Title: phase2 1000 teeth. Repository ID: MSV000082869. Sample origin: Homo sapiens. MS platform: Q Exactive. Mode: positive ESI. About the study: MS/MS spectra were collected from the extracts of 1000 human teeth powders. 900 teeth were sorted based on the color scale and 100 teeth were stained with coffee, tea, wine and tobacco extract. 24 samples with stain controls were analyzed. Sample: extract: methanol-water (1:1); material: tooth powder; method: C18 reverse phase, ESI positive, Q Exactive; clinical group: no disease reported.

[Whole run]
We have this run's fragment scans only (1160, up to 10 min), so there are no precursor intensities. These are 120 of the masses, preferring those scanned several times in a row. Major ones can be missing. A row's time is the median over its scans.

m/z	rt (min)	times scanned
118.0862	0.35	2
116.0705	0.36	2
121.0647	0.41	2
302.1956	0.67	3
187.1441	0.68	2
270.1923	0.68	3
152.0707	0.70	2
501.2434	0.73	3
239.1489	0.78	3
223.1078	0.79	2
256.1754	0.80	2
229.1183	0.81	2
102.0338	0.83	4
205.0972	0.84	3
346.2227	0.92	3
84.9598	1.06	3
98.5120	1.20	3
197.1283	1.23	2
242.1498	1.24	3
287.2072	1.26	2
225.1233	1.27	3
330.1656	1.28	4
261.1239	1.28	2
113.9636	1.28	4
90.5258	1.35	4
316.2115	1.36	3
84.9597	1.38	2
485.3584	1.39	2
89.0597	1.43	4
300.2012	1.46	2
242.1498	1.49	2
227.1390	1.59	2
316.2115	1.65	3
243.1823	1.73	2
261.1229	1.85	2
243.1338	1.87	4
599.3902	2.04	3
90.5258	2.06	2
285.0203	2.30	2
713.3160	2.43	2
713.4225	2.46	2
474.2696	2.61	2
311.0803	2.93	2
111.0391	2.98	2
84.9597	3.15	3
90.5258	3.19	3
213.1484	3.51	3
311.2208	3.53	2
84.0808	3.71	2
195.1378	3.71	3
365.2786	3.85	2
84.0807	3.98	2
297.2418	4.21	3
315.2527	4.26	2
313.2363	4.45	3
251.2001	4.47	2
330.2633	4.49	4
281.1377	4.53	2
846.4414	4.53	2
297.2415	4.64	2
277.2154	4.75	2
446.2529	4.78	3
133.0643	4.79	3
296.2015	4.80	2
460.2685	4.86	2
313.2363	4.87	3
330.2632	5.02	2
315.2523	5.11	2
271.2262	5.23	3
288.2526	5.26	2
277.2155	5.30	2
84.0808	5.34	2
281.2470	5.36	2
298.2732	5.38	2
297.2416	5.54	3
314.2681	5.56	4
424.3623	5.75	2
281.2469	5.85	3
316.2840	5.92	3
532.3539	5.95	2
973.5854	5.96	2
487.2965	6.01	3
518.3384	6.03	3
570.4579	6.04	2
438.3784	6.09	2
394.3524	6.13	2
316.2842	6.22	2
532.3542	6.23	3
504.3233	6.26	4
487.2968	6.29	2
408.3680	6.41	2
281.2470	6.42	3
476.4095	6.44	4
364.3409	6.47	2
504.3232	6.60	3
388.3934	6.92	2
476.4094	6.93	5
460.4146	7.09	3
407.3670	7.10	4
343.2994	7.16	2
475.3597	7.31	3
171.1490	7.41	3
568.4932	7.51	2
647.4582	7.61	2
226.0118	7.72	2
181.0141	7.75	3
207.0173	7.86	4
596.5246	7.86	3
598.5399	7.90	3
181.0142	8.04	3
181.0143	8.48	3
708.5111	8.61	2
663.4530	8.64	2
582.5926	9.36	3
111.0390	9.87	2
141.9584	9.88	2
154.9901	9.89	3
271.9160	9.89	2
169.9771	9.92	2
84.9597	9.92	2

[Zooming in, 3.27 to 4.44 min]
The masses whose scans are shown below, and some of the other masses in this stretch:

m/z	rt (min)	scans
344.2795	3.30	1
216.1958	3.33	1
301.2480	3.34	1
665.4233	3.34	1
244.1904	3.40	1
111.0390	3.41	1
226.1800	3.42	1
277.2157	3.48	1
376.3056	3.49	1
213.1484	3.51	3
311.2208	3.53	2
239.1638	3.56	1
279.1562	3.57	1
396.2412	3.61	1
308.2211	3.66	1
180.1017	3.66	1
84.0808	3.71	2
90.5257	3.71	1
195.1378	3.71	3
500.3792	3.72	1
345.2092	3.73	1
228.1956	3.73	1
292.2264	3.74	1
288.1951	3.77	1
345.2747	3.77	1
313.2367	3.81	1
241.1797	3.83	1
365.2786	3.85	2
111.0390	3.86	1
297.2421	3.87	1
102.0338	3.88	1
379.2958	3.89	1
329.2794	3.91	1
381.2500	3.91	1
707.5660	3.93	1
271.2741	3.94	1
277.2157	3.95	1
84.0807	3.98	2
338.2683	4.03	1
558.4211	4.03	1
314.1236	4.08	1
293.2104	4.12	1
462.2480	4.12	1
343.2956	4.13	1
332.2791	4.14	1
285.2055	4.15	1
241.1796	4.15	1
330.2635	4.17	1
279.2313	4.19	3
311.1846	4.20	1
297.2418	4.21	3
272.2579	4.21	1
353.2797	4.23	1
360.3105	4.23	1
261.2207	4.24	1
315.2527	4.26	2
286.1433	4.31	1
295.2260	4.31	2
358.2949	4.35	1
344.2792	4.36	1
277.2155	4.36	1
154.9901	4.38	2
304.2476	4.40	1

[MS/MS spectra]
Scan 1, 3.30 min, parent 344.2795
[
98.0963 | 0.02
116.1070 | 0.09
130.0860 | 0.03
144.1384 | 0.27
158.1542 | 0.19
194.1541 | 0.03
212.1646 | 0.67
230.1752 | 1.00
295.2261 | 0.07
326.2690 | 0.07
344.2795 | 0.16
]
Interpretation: Composition C19H38NO4+; not identified further. (p = 0.99).
Annotated peaks:
m/z 116.1070 C6H14NO+
m/z 144.1384 C8H18NO+
m/z 158.1542 C9H20NO+
m/z 212.1646 C12H22NO2+
m/z 230.1752 C12H24NO3+
m/z 295.2261 C18H31O3+
m/z 326.2690 C19H36NO3+
m/z 344.2795 precursor

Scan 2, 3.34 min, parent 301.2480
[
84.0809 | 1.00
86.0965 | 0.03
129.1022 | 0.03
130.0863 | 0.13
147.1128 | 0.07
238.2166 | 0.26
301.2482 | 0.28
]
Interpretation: [M+H]+ of C16H32N2O3; best candidate, uncertain: Lys-C10:0, CCCCCCCCCC(=O)NC(CCCCN)C(=O)O. (p = 0.51). Class: Carboxylic acids and derivatives.
Ranked candidates for C16H32N2O3 [M+H]+:
Lys-C10:0, CCCCCCCCCC(=O)NC(CCCCN)C(=O)O: 0.51
C10:0 N-Acyl Lysine, CCCCCCCCCC(=O)NCCCCC(N)C(=O)O: 0.04
other: 0.45
Annotated peaks:
m/z 84.0809 C5H10N+
m/z 130.0863 C6H12NO2+
m/z 147.1128 C6H15N2O2+
m/z 238.2166 C15H28NO+
m/z 301.2482 precursor

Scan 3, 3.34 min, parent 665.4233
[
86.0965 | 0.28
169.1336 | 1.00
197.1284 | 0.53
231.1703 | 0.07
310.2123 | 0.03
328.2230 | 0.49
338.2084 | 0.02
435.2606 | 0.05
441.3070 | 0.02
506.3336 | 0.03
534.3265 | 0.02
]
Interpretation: Likely formula C33H56N6O8 ([M+H]+, ion C33H57N6O8+). (p = 0.98). Class: Polypeptides.
Annotated peaks:
m/z 86.0965 C5H12N+
m/z 169.1336 C9H17N2O+
m/z 197.1284 C10H17N2O2+
m/z 231.1703 C11H23N2O3+
m/z 328.2230 C16H30N3O4+
m/z 435.2606 C22H35N4O5+

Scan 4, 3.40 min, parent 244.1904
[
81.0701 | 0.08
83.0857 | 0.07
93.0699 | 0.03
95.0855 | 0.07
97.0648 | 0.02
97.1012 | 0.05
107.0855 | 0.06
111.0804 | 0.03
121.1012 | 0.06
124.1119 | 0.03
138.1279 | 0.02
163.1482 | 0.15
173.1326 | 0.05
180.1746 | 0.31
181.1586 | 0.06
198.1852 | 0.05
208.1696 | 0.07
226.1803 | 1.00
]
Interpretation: Likely formula C13H25NO3 ([M+H]+, ion C13H26NO3+). (p = 0.99). Class: Fatty Acyls.
Ranked candidates for C13H25NO3 [M+H]+:
13-amino-13-oxotridecanoic acid, NC(=O)CCCCCCCCCCCC(=O)O (in silico): 0.21
other: 0.79
Annotated peaks:
m/z 81.0701 C6H9+
m/z 83.0857 C6H11+
m/z 95.0855 C7H11+
m/z 97.1012 C7H13+
m/z 107.0855 C8H11+
m/z 121.1012 C9H13+
m/z 163.1482 C12H19+
m/z 173.1326 C13H17+
m/z 180.1746 C12H22N+
m/z 181.1586 C12H21O+
m/z 198.1852 C12H24NO+
m/z 208.1696 C13H22NO+
m/z 226.1803 C13H24NO2+

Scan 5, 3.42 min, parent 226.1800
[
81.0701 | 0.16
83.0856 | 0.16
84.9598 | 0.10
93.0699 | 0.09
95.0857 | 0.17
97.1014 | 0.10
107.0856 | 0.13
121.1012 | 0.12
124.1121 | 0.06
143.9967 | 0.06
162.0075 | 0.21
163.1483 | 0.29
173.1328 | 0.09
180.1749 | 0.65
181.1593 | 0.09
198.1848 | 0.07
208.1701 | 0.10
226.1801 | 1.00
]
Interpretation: Elutes with scan 4, and together they fit one molecule, C13H25NO3, as [M+H]+ there and [M+H-H2O]+ here. The ion is then C13H24NO2+.
Annotated peaks:
m/z 81.0701 C6H9+
m/z 83.0856 C6H11+
m/z 93.0699 C7H9+
m/z 95.0857 C7H11+
m/z 97.1014 C7H13+
m/z 107.0856 C8H11+
m/z 121.1012 C9H13+
m/z 124.1121 C8H14N+
m/z 163.1483 C12H19+
m/z 173.1328 C13H17+
m/z 180.1749 C12H22N+
m/z 181.1593 C12H21O+
m/z 198.1848 C12H24NO+
m/z 208.1701 C13H22NO+
m/z 226.1801 precursor

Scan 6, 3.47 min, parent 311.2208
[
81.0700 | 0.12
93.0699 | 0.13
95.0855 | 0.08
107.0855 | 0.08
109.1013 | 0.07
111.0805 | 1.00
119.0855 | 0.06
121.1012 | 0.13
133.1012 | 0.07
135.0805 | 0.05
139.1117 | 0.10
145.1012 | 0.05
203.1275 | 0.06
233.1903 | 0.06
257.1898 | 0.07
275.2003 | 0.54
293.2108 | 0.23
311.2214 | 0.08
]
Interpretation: Composition C18H31O4+; not identified further. (p = 1.00). Class: Fatty Acyls.
Annotated peaks:
m/z 81.0700 C6H9+
m/z 93.0699 C7H9+
m/z 95.0855 C7H11+
m/z 107.0855 C8H11+
m/z 109.1013 C8H13+
m/z 111.0805 C7H11O+
m/z 119.0855 C9H11+
m/z 121.1012 C9H13+
m/z 133.1012 C10H13+
m/z 135.0805 C9H11O+
m/z 139.1117 C9H15O+
m/z 145.1012 C11H13+
m/z 203.1275 C10H19O4+
m/z 233.1903 C16H25O+
m/z 257.1898 C18H25O+
m/z 275.2003 C18H27O2+
m/z 293.2108 C18H29O3+
m/z 311.2214 precursor

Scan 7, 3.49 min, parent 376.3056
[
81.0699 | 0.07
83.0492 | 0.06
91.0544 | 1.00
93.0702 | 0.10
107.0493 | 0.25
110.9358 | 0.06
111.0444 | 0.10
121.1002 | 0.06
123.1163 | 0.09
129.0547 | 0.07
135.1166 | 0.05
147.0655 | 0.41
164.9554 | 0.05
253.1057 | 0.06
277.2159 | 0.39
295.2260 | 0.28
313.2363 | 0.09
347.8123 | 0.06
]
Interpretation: Tentative formulas, best first: C20H42NO5+ 0.88. Top candidate: [M+NH4]+ of C20H38O5. Assuming C20H42NO5+: peaks explained: 313.2363 C18H33O4+, 295.2260 C18H31O3+, 277.2159 C18H29O2+, 147.0655 C6H11O4+, 135.1166 C10H15+, 129.0547 C6H9O3+, 123.1163 C9H15+, 121.1002 C9H13+, 111.0444 C6H7O2+, 107.0493 C7H7O+, 93.0702 C7H9+, 91.0544 C7H7+, 83.0492 C5H7O+, 81.0699 C6H9+.

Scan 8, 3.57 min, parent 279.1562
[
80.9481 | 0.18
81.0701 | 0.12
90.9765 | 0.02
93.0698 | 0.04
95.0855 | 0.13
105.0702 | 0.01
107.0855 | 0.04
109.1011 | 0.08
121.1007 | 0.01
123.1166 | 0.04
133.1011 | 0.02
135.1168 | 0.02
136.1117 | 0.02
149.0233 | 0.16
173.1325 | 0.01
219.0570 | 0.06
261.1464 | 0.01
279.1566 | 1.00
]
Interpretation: Composition C14H24NaO4+; not identified further. This ion alone may not settle the call. (p = 0.97).
Annotated peaks:
m/z 81.0701 C6H9+
m/z 93.0698 C7H9+
m/z 95.0855 C7H11+
m/z 105.0702 C8H9+
m/z 107.0855 C8H11+
m/z 109.1011 C8H13+
m/z 121.1007 C9H13+
m/z 123.1166 C9H15+
m/z 133.1011 C10H13+
m/z 135.1168 C10H15+
m/z 173.1325 C13H17+
m/z 261.1464 C14H22NaO3+
m/z 279.1566 precursor

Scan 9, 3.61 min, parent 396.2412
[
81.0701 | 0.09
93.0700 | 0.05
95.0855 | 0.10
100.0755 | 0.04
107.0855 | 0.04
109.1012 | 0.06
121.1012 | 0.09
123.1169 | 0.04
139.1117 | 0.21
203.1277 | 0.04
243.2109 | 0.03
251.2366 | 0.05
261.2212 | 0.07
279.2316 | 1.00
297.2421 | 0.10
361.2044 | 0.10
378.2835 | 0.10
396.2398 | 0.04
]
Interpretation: By mass alone: 139.1117 C9H15O+, 121.1012 C9H13+, 109.1012 C8H13+, 95.0855 C7H11+, 81.0701 C6H9+.

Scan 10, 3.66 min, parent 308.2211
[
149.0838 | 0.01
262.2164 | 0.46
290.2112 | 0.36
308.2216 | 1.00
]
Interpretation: [M+H]+ of C18H29NO3; best candidate, uncertain: O=C(O)CC1(CN2CC3(CCCCC3)CC2=O)CCCCC1. (p = 0.64).
Ranked candidates for C18H29NO3 [M+H]+:
O=C(O)CC1(CN2CC3(CCCCC3)CC2=O)CCCCC1: 0.64
other: 0.36
Annotated peaks:
m/z 262.2164 C17H28NO+
m/z 290.2112 C18H28NO2+
m/z 308.2216 precursor

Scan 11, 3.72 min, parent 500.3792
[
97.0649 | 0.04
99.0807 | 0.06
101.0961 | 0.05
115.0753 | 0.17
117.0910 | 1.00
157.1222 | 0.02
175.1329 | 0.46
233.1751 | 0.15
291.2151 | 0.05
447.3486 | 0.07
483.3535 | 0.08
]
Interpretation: [M+NH4]+ of C24H50O9, probably PPG (8), CC(O)COC(C)COC(C)COC(C)COC(C)COC(C)COC(C)COC(C)CO. (p = 0.77). Class: Organooxygen compounds.
Ranked candidates for C24H50O9 [M+NH4]+:
PPG (8), CC(O)COC(C)COC(C)COC(C)COC(C)COC(C)COC(C)COC(C)CO: 0.77
OCCCOCCCOCCCOCCCOCCCOCCCOCCCOCCCO: 0.05
CC(O)COC(C)COC(C)COC(C)COCC(C)OCC(C)OCC(C)OCC(C)O: 0.04
other: 0.14
Annotated peaks:
m/z 99.0807 C6H11O+
m/z 101.0961 C6H13O+
m/z 115.0753 C6H11O2+
m/z 117.0910 C6H13O2+
m/z 175.1329 C9H19O3+
m/z 233.1751 C12H25O4+
m/z 483.3535 C24H51O9+

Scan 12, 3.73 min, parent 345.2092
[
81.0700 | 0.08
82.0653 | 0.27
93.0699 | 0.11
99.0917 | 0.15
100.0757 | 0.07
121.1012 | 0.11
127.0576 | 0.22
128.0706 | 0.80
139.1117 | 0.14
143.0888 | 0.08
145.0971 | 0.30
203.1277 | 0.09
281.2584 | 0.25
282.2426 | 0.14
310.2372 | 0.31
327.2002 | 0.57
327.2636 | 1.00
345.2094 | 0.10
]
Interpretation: Losses from the precursor: H2O to 327.2002. By mass alone: 145.0971 C6H13N2O2+, 139.1117 C9H15O+, 128.0706 C6H10NO2+, 121.1012 C9H13+, 100.0757 C5H10NO+, 99.0917 C5H11N2+, 93.0699 C7H9+, 82.0653 C5H8N+, 81.0700 C6H9+.

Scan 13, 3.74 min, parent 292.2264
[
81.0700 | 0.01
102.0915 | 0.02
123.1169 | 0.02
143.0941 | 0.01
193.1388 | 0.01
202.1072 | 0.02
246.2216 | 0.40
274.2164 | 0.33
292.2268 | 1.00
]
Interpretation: Likely formula C18H29NO2 ([M+H]+, ion C18H30NO2+). (p = 0.92).
Annotated peaks:
m/z 123.1169 C9H15+
m/z 246.2216 C17H28N+
m/z 274.2164 C18H28NO+
m/z 292.2268 precursor

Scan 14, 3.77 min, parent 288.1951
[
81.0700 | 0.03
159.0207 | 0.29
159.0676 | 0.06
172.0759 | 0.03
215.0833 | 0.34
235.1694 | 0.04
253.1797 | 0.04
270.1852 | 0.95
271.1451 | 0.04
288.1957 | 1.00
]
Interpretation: Composition C18H26NO2+; not identified further. (p = 0.98). Class: Quinolines and derivatives.
Annotated peaks:
m/z 270.1852 C18H24NO+
m/z 288.1957 precursor

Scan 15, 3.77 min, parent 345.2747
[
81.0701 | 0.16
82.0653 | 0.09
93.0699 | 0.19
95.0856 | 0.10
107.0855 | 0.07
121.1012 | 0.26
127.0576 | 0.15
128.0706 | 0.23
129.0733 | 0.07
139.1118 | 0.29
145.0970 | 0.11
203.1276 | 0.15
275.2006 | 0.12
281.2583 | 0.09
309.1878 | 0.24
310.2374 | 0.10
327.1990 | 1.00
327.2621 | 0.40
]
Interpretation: Best ion formula, uncertain: C18H37N2O4+. A better scan would help confirm this.

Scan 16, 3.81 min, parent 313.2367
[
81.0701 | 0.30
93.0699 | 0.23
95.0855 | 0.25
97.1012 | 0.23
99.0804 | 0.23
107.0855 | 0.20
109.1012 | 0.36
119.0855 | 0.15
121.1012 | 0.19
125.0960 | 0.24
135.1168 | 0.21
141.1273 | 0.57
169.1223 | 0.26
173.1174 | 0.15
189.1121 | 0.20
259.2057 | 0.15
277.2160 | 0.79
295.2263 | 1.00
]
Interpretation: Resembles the [M+H-H2O]+ spectrum of FA 18:2;O3 (m/z 311.2217); the precursor differs by +H2. 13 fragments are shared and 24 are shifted. Ion formula C18H33O4+. The link is tentative.
Annotated peaks:
m/z 81.0701 C6H9+
m/z 93.0699 C7H9+
m/z 95.0855 C7H11+
m/z 97.1012 C7H13+
m/z 99.0804 C6H11O+
m/z 107.0855 C8H11+
m/z 109.1012 C8H13+
m/z 119.0855 C9H11+
m/z 121.1012 C9H13+
m/z 125.0960 C8H13O+
m/z 135.1168 C10H15+
m/z 259.2057 C18H27O+
m/z 277.2160 C18H29O2+
m/z 295.2263 C18H31O3+

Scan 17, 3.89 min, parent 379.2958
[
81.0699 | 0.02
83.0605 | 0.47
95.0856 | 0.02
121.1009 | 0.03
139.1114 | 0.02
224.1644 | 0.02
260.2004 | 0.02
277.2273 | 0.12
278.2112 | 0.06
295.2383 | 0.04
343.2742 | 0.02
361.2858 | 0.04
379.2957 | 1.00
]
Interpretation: Composition C22H39N2O3+; not identified further. (p = 0.99).
Ranked candidates for C22H38N2O3 [M+H]+:
O=C(O)C=CC(CCCCCCCCCCCCCCO)NC1=NC=CC1 (in silico): 0.21
other: 0.79
Annotated peaks:
m/z 81.0699 C6H9+
m/z 83.0605 C4H7N2+
m/z 95.0856 C7H11+
m/z 121.1009 C9H13+
m/z 260.2004 C17H26NO+
m/z 277.2273 C17H29N2O+
m/z 278.2112 C17H28NO2+
m/z 295.2383 C17H31N2O2+
m/z 343.2742 C22H35N2O+
m/z 361.2858 C22H37N2O2+
m/z 379.2957 precursor

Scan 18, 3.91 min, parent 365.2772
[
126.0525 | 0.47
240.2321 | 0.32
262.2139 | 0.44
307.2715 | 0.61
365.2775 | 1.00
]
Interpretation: [M+Na]+ of C19H38N2O3: Lauramidopropyl betaine, CCCCCCCCCCCC(=O)NCCC[N+](C)(C)CC(=O)[O-], or an isomer much like it. (p = 0.94). Class: Carboxylic acids and derivatives.
Annotated peaks:
m/z 126.0525 C4H9NNaO2+
m/z 240.2321 C15H30NO+
m/z 262.2139 C15H29NNaO+
m/z 307.2715 C17H36N2NaO+
m/z 365.2775 precursor

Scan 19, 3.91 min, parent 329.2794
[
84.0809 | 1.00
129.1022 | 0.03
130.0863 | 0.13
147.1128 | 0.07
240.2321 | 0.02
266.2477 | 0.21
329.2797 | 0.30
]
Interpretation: C18H36N2O3, seen as [M+H]+. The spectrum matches Lauroyl Lysine, CCCCCCCCCCCC(=O)NCCCCC(N)C(=O)O (MSI level 2). Branching and double-bond position are not determined by this spectrum. Belongs to Organic acids and derivatives > Carboxylic acids and derivatives.
Annotated peaks:
m/z 84.0809 C5H10N+
m/z 129.1022 C6H13N2O+
m/z 130.0863 C6H12NO2+
m/z 147.1128 C6H15N2O2+
m/z 266.2477 C17H32NO+
m/z 329.2797 precursor

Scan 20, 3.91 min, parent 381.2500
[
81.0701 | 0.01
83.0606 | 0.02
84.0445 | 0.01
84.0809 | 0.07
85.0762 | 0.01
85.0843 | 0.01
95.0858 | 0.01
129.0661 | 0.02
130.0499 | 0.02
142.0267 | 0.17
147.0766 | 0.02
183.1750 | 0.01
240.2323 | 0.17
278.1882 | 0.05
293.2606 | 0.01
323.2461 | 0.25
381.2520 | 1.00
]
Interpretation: Losses from the precursor: C2H8NO4P to 240.2323. By mass alone: 147.0766 C5H11N2O3+, 130.0499 C5H8NO3+, 129.0661 C5H9N2O2+, 85.0762 C4H9N2+, 84.0809 C5H10N+, 83.0606 C4H7N2+.

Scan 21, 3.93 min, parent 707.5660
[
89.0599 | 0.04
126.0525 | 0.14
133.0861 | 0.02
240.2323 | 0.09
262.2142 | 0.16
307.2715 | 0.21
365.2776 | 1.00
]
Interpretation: Elutes with scan 18, and the two masses fit one molecule, C19H38N2O3, as [M+Na]+ there and [2M+Na]+ here. That would make the ion C38H76N4NaO6+.
Annotated peaks:
m/z 126.0525 C4H9NNaO2+
m/z 240.2323 C15H30NO+
m/z 262.2142 C15H29NNaO+
m/z 365.2776 C19H38N2NaO3+

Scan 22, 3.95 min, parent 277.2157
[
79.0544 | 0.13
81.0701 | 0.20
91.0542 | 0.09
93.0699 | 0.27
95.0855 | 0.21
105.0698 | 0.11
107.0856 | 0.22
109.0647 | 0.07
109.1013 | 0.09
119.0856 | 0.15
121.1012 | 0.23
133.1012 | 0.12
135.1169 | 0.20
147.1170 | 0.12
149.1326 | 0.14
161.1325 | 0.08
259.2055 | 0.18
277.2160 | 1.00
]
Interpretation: Composition C18H29O2+; not identified further. (p = 1.00).
Annotated peaks:
m/z 79.0544 C6H7+
m/z 81.0701 C6H9+
m/z 91.0542 C7H7+
m/z 93.0699 C7H9+
m/z 95.0855 C7H11+
m/z 105.0698 C8H9+
m/z 107.0856 C8H11+
m/z 109.0647 C7H9O+
m/z 109.1013 C8H13+
m/z 119.0856 C9H11+
m/z 121.1012 C9H13+
m/z 133.1012 C10H13+
m/z 135.1169 C10H15+
m/z 147.1170 C11H15+
m/z 149.1326 C11H17+
m/z 161.1325 C12H17+
m/z 259.2055 C18H27O+
m/z 277.2160 precursor

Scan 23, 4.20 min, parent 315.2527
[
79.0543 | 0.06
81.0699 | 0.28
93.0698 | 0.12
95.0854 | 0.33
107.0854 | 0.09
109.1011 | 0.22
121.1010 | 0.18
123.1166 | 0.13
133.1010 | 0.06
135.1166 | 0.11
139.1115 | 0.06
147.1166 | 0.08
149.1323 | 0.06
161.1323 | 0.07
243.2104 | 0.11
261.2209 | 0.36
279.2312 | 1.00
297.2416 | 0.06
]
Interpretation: Likely formula C18H34O4 ([M+H]+, ion C18H35O4+). (p = 0.82).
Ranked candidates for C18H34O4 [M+H]+:
18-hydroxy-(9,10)-epoxy-octadecanoate, O=C(O)CCCCCCCC1OC1CCCCCCCCO: 0.10
other: 0.90
Annotated peaks:
m/z 79.0543 C6H7+
m/z 81.0699 C6H9+
m/z 93.0698 C7H9+
m/z 95.0854 C7H11+
m/z 107.0854 C8H11+
m/z 109.1011 C8H13+
m/z 121.1010 C9H13+
m/z 123.1166 C9H15+
m/z 133.1010 C10H13+
m/z 135.1166 C10H15+
m/z 139.1115 C9H15O+
m/z 147.1166 C11H15+
m/z 149.1323 C11H17+
m/z 161.1323 C12H17+
m/z 243.2104 C18H27+
m/z 261.2209 C18H29O+
m/z 279.2312 C18H31O2+
m/z 297.2416 C18H33O3+

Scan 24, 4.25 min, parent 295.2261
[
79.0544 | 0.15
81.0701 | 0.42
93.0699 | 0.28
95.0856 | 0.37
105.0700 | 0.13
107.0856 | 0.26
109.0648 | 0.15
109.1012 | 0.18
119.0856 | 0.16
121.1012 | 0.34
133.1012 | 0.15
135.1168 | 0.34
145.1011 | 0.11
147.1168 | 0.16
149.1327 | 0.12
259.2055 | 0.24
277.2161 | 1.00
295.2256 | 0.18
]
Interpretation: Composition C18H31O3+; not identified further. (p = 1.00).
Annotated peaks:
m/z 79.0544 C6H7+
m/z 81.0701 C6H9+
m/z 93.0699 C7H9+
m/z 95.0856 C7H11+
m/z 105.0700 C8H9+
m/z 107.0856 C8H11+
m/z 109.0648 C7H9O+
m/z 109.1012 C8H13+
m/z 119.0856 C9H11+
m/z 121.1012 C9H13+
m/z 133.1012 C10H13+
m/z 135.1168 C10H15+
m/z 145.1011 C11H13+
m/z 147.1168 C11H15+
m/z 149.1327 C11H17+
m/z 259.2055 C18H27O+
m/z 277.2161 C18H29O2+
m/z 295.2256 precursor

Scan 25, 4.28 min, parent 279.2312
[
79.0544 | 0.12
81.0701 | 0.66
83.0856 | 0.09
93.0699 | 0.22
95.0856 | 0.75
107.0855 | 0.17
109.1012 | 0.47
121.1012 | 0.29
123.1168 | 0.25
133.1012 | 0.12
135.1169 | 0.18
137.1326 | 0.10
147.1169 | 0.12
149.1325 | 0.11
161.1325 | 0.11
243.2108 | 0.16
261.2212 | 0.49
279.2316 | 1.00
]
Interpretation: Composition C18H31O2+; not identified further. (p = 1.00). Class: Fatty Acyls.
Annotated peaks:
m/z 79.0544 C6H7+
m/z 81.0701 C6H9+
m/z 83.0856 C6H11+
m/z 93.0699 C7H9+
m/z 95.0856 C7H11+
m/z 107.0855 C8H11+
m/z 109.1012 C8H13+
m/z 121.1012 C9H13+
m/z 123.1168 C9H15+
m/z 133.1012 C10H13+
m/z 135.1169 C10H15+
m/z 137.1326 C10H17+
m/z 147.1169 C11H15+
m/z 149.1325 C11H17+
m/z 161.1325 C12H17+
m/z 243.2108 C18H27+
m/z 261.2212 C18H29O+
m/z 279.2316 precursor

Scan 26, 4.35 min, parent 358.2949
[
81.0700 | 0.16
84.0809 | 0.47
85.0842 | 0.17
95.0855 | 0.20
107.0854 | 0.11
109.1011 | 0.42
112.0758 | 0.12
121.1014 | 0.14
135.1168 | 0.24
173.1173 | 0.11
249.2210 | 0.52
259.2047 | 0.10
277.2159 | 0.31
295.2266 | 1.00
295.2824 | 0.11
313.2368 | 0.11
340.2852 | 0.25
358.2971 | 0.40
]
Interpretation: Composition C20H40NO4+; not identified further. (p = 0.96).
Annotated peaks:
m/z 81.0700 C6H9+
m/z 84.0809 C5H10N+
m/z 95.0855 C7H11+
m/z 107.0854 C8H11+
m/z 109.1011 C8H13+
m/z 112.0758 C6H10NO+
m/z 121.1014 C9H13+
m/z 135.1168 C10H15+
m/z 173.1173 C9H17O3+
m/z 249.2210 C17H29O+
m/z 259.2047 C18H27O+
m/z 277.2159 C18H29O2+
m/z 295.2266 C18H31O3+
m/z 313.2368 C18H33O4+
m/z 340.2852 C20H38NO3+
m/z 358.2971 precursor

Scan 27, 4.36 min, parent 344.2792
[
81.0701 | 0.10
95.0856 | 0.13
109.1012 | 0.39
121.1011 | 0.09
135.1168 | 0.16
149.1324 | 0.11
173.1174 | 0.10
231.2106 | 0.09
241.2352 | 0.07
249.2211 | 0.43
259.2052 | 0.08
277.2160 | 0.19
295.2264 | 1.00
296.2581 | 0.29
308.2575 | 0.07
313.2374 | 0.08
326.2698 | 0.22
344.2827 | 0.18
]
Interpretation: Composition C19H38NO4+; not identified further. (p = 1.00).
Annotated peaks:
m/z 81.0701 C6H9+
m/z 95.0856 C7H11+
m/z 109.1012 C8H13+
m/z 121.1011 C9H13+
m/z 135.1168 C10H15+
m/z 149.1324 C11H17+
m/z 173.1174 C9H17O3+
m/z 231.2106 C17H27+
m/z 249.2211 C17H29O+
m/z 259.2052 C18H27O+
m/z 277.2160 C18H29O2+
m/z 295.2264 C18H31O3+
m/z 296.2581 C18H34NO2+
m/z 308.2575 C19H34NO2+
m/z 313.2374 C18H33O4+
m/z 326.2698 C19H36NO3+
m/z 344.2827 precursor

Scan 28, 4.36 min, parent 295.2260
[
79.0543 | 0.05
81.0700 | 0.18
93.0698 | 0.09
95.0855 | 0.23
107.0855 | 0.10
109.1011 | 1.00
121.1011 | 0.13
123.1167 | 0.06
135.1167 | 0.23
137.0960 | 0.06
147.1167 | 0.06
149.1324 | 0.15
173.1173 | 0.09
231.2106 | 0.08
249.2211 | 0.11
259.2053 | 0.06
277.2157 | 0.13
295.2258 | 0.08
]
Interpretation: Level 3: related to the [M+H]+ ion of Imbricatolic Acid, C=C1CCC2C(C)(C(=O)O)CCCC2(C)C1CCC(C)CCO, with -C2H4 (-28.0313 Da). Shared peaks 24, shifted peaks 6. That gives C18H30O3 ([M+H]+). The formula is firmer than the structure.
Annotated peaks:
m/z 79.0543 C6H7+
m/z 81.0700 C6H9+
m/z 93.0698 C7H9+
m/z 95.0855 C7H11+
m/z 107.0855 C8H11+
m/z 109.1011 C8H13+
m/z 121.1011 C9H13+
m/z 123.1167 C9H15+
m/z 135.1167 C10H15+
m/z 147.1167 C11H15+
m/z 149.1324 C11H17+
m/z 231.2106 C17H27+
m/z 249.2211 C17H29O+
m/z 259.2053 C18H27O+
m/z 277.2157 C18H29O2+
m/z 295.2258 precursor

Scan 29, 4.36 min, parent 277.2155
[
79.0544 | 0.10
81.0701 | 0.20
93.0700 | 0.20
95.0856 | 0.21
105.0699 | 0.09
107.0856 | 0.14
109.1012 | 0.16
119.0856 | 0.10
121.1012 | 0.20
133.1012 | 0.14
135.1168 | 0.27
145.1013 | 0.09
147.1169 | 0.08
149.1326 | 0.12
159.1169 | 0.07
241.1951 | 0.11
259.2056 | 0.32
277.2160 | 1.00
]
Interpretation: Composition C18H29O2+; not identified further. (p = 1.00). Class: Fatty Acyls.
Annotated peaks:
m/z 79.0544 C6H7+
m/z 81.0701 C6H9+
m/z 93.0700 C7H9+
m/z 95.0856 C7H11+
m/z 105.0699 C8H9+
m/z 107.0856 C8H11+
m/z 109.1012 C8H13+
m/z 119.0856 C9H11+
m/z 121.1012 C9H13+
m/z 133.1012 C10H13+
m/z 135.1168 C10H15+
m/z 145.1013 C11H13+
m/z 147.1169 C11H15+
m/z 149.1326 C11H17+
m/z 159.1169 C12H15+
m/z 241.1951 C18H25+
m/z 259.2056 C18H27O+
m/z 277.2160 precursor

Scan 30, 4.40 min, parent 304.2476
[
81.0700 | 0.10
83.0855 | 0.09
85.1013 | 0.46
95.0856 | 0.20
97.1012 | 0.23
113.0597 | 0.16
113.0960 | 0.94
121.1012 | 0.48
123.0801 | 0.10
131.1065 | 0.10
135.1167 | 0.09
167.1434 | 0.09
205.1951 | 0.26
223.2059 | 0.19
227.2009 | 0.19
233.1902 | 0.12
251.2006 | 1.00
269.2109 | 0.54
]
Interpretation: Likely formula C16H30O4 ([M+NH4]+, ion C16H34NO4+). (p = 0.99).
Annotated peaks:
m/z 81.0700 C6H9+
m/z 83.0855 C6H11+
m/z 85.1013 C6H13+
m/z 95.0856 C7H11+
m/z 97.1012 C7H13+
m/z 113.0597 C6H9O2+
m/z 113.0960 C7H13O+
m/z 121.1012 C9H13+
m/z 123.0801 C8H11O+
m/z 131.1065 C7H15O2+
m/z 135.1167 C10H15+
m/z 167.1434 C11H19O+
m/z 205.1951 C15H25+
m/z 223.2059 C15H27O+
m/z 227.2009 C14H27O2+
m/z 233.1902 C16H25O+
m/z 251.2006 C16H27O2+
m/z 269.2109 C16H29O3+

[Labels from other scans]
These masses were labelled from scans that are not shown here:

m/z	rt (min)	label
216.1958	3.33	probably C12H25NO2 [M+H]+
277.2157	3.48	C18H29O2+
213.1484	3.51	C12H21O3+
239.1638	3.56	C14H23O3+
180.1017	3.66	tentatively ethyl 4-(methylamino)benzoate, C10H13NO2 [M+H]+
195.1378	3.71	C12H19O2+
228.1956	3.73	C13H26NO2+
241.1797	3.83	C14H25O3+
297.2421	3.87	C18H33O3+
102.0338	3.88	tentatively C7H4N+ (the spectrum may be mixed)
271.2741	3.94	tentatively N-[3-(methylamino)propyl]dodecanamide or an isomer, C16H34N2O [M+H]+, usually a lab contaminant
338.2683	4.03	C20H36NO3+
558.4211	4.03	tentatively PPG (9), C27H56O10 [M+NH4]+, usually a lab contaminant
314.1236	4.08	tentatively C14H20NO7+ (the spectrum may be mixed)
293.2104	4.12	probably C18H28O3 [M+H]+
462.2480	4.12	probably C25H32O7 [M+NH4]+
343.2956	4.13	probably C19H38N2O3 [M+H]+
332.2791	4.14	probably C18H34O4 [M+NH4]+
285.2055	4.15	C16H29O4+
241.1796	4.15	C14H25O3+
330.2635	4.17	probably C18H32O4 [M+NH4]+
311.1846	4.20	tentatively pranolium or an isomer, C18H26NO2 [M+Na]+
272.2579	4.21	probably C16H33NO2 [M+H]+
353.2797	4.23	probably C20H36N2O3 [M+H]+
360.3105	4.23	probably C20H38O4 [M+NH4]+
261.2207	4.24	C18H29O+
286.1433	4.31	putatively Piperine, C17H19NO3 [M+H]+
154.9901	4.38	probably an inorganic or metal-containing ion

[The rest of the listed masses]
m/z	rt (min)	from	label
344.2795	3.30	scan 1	C19H38NO4+
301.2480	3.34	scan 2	tentatively Lys-C10:0, C16H32N2O3 [M+H]+
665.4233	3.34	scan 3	probably C33H56N6O8 [M+H]+
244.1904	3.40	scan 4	probably C13H25NO3 [M+H]+
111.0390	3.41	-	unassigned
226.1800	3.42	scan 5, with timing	probably [M+H-H2O]+ of the molecule that gives 244.1904 (C13H25NO3)
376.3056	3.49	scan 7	unassigned
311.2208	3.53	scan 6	C18H31O4+
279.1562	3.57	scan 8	probably C14H24NaO4+
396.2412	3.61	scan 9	unassigned
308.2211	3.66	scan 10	tentatively O=C(O)CC1(CN2CC3(CCCCC3)CC2=O)CCCCC1, C18H29NO3 [M+H]+
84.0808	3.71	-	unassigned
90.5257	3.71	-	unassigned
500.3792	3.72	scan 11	likely PPG (8), C24H50O9 [M+NH4]+, usually a lab contaminant
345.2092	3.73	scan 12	unassigned
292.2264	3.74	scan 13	probably C18H29NO2 [M+H]+
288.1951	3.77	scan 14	C18H26NO2+
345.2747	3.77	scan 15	tentatively C18H37N2O4+
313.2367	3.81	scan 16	C18H33O4+
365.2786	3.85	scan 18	Lauramidopropyl betaine or an isomer, C19H38N2O3 [M+Na]+, usually a lab contaminant
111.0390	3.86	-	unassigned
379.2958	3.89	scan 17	C22H39N2O3+
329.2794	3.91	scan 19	putatively Lauroyl Lysine or an isomer, C18H36N2O3 [M+H]+
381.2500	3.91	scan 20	unassigned
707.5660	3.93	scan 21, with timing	probably [2M+Na]+ of the molecule that gives 365.2786 (Lauramidopropyl betaine or an isomer), usually a lab contaminant
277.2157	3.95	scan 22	C18H29O2+
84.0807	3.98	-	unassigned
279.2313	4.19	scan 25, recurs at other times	C18H31O2+ (perhaps background, or a peak's tail)
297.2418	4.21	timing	probably [M+H-H2O]+ of the molecule that gives 315.2527 (C18H34O4)
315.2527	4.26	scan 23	probably C18H34O4 [M+H]+
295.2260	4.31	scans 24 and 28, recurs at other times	probably C18H30O3 [M+H]+ (perhaps background, or a peak's tail)
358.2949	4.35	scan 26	C20H40NO4+
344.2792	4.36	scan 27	C19H38NO4+
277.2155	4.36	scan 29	C18H29O2+
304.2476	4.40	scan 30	probably C16H30O4 [M+NH4]+

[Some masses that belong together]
- At 3.40 min, 2 masses probably come from one molecule, C13H25NO3: 244.1904 [M+H]+ and 226.1800 [M+H-H2O]+.
- At 3.85 min, 2 masses probably come from one molecule, Lauramidopropyl betaine or an isomer (C19H38N2O3), usually a lab contaminant: 365.2786 [M+Na]+ and 707.5660 [2M+Na]+.
- At 4.26 min, 2 masses probably come from one molecule, C18H34O4: 315.2527 [M+H]+ and 297.2418 [M+H-H2O]+.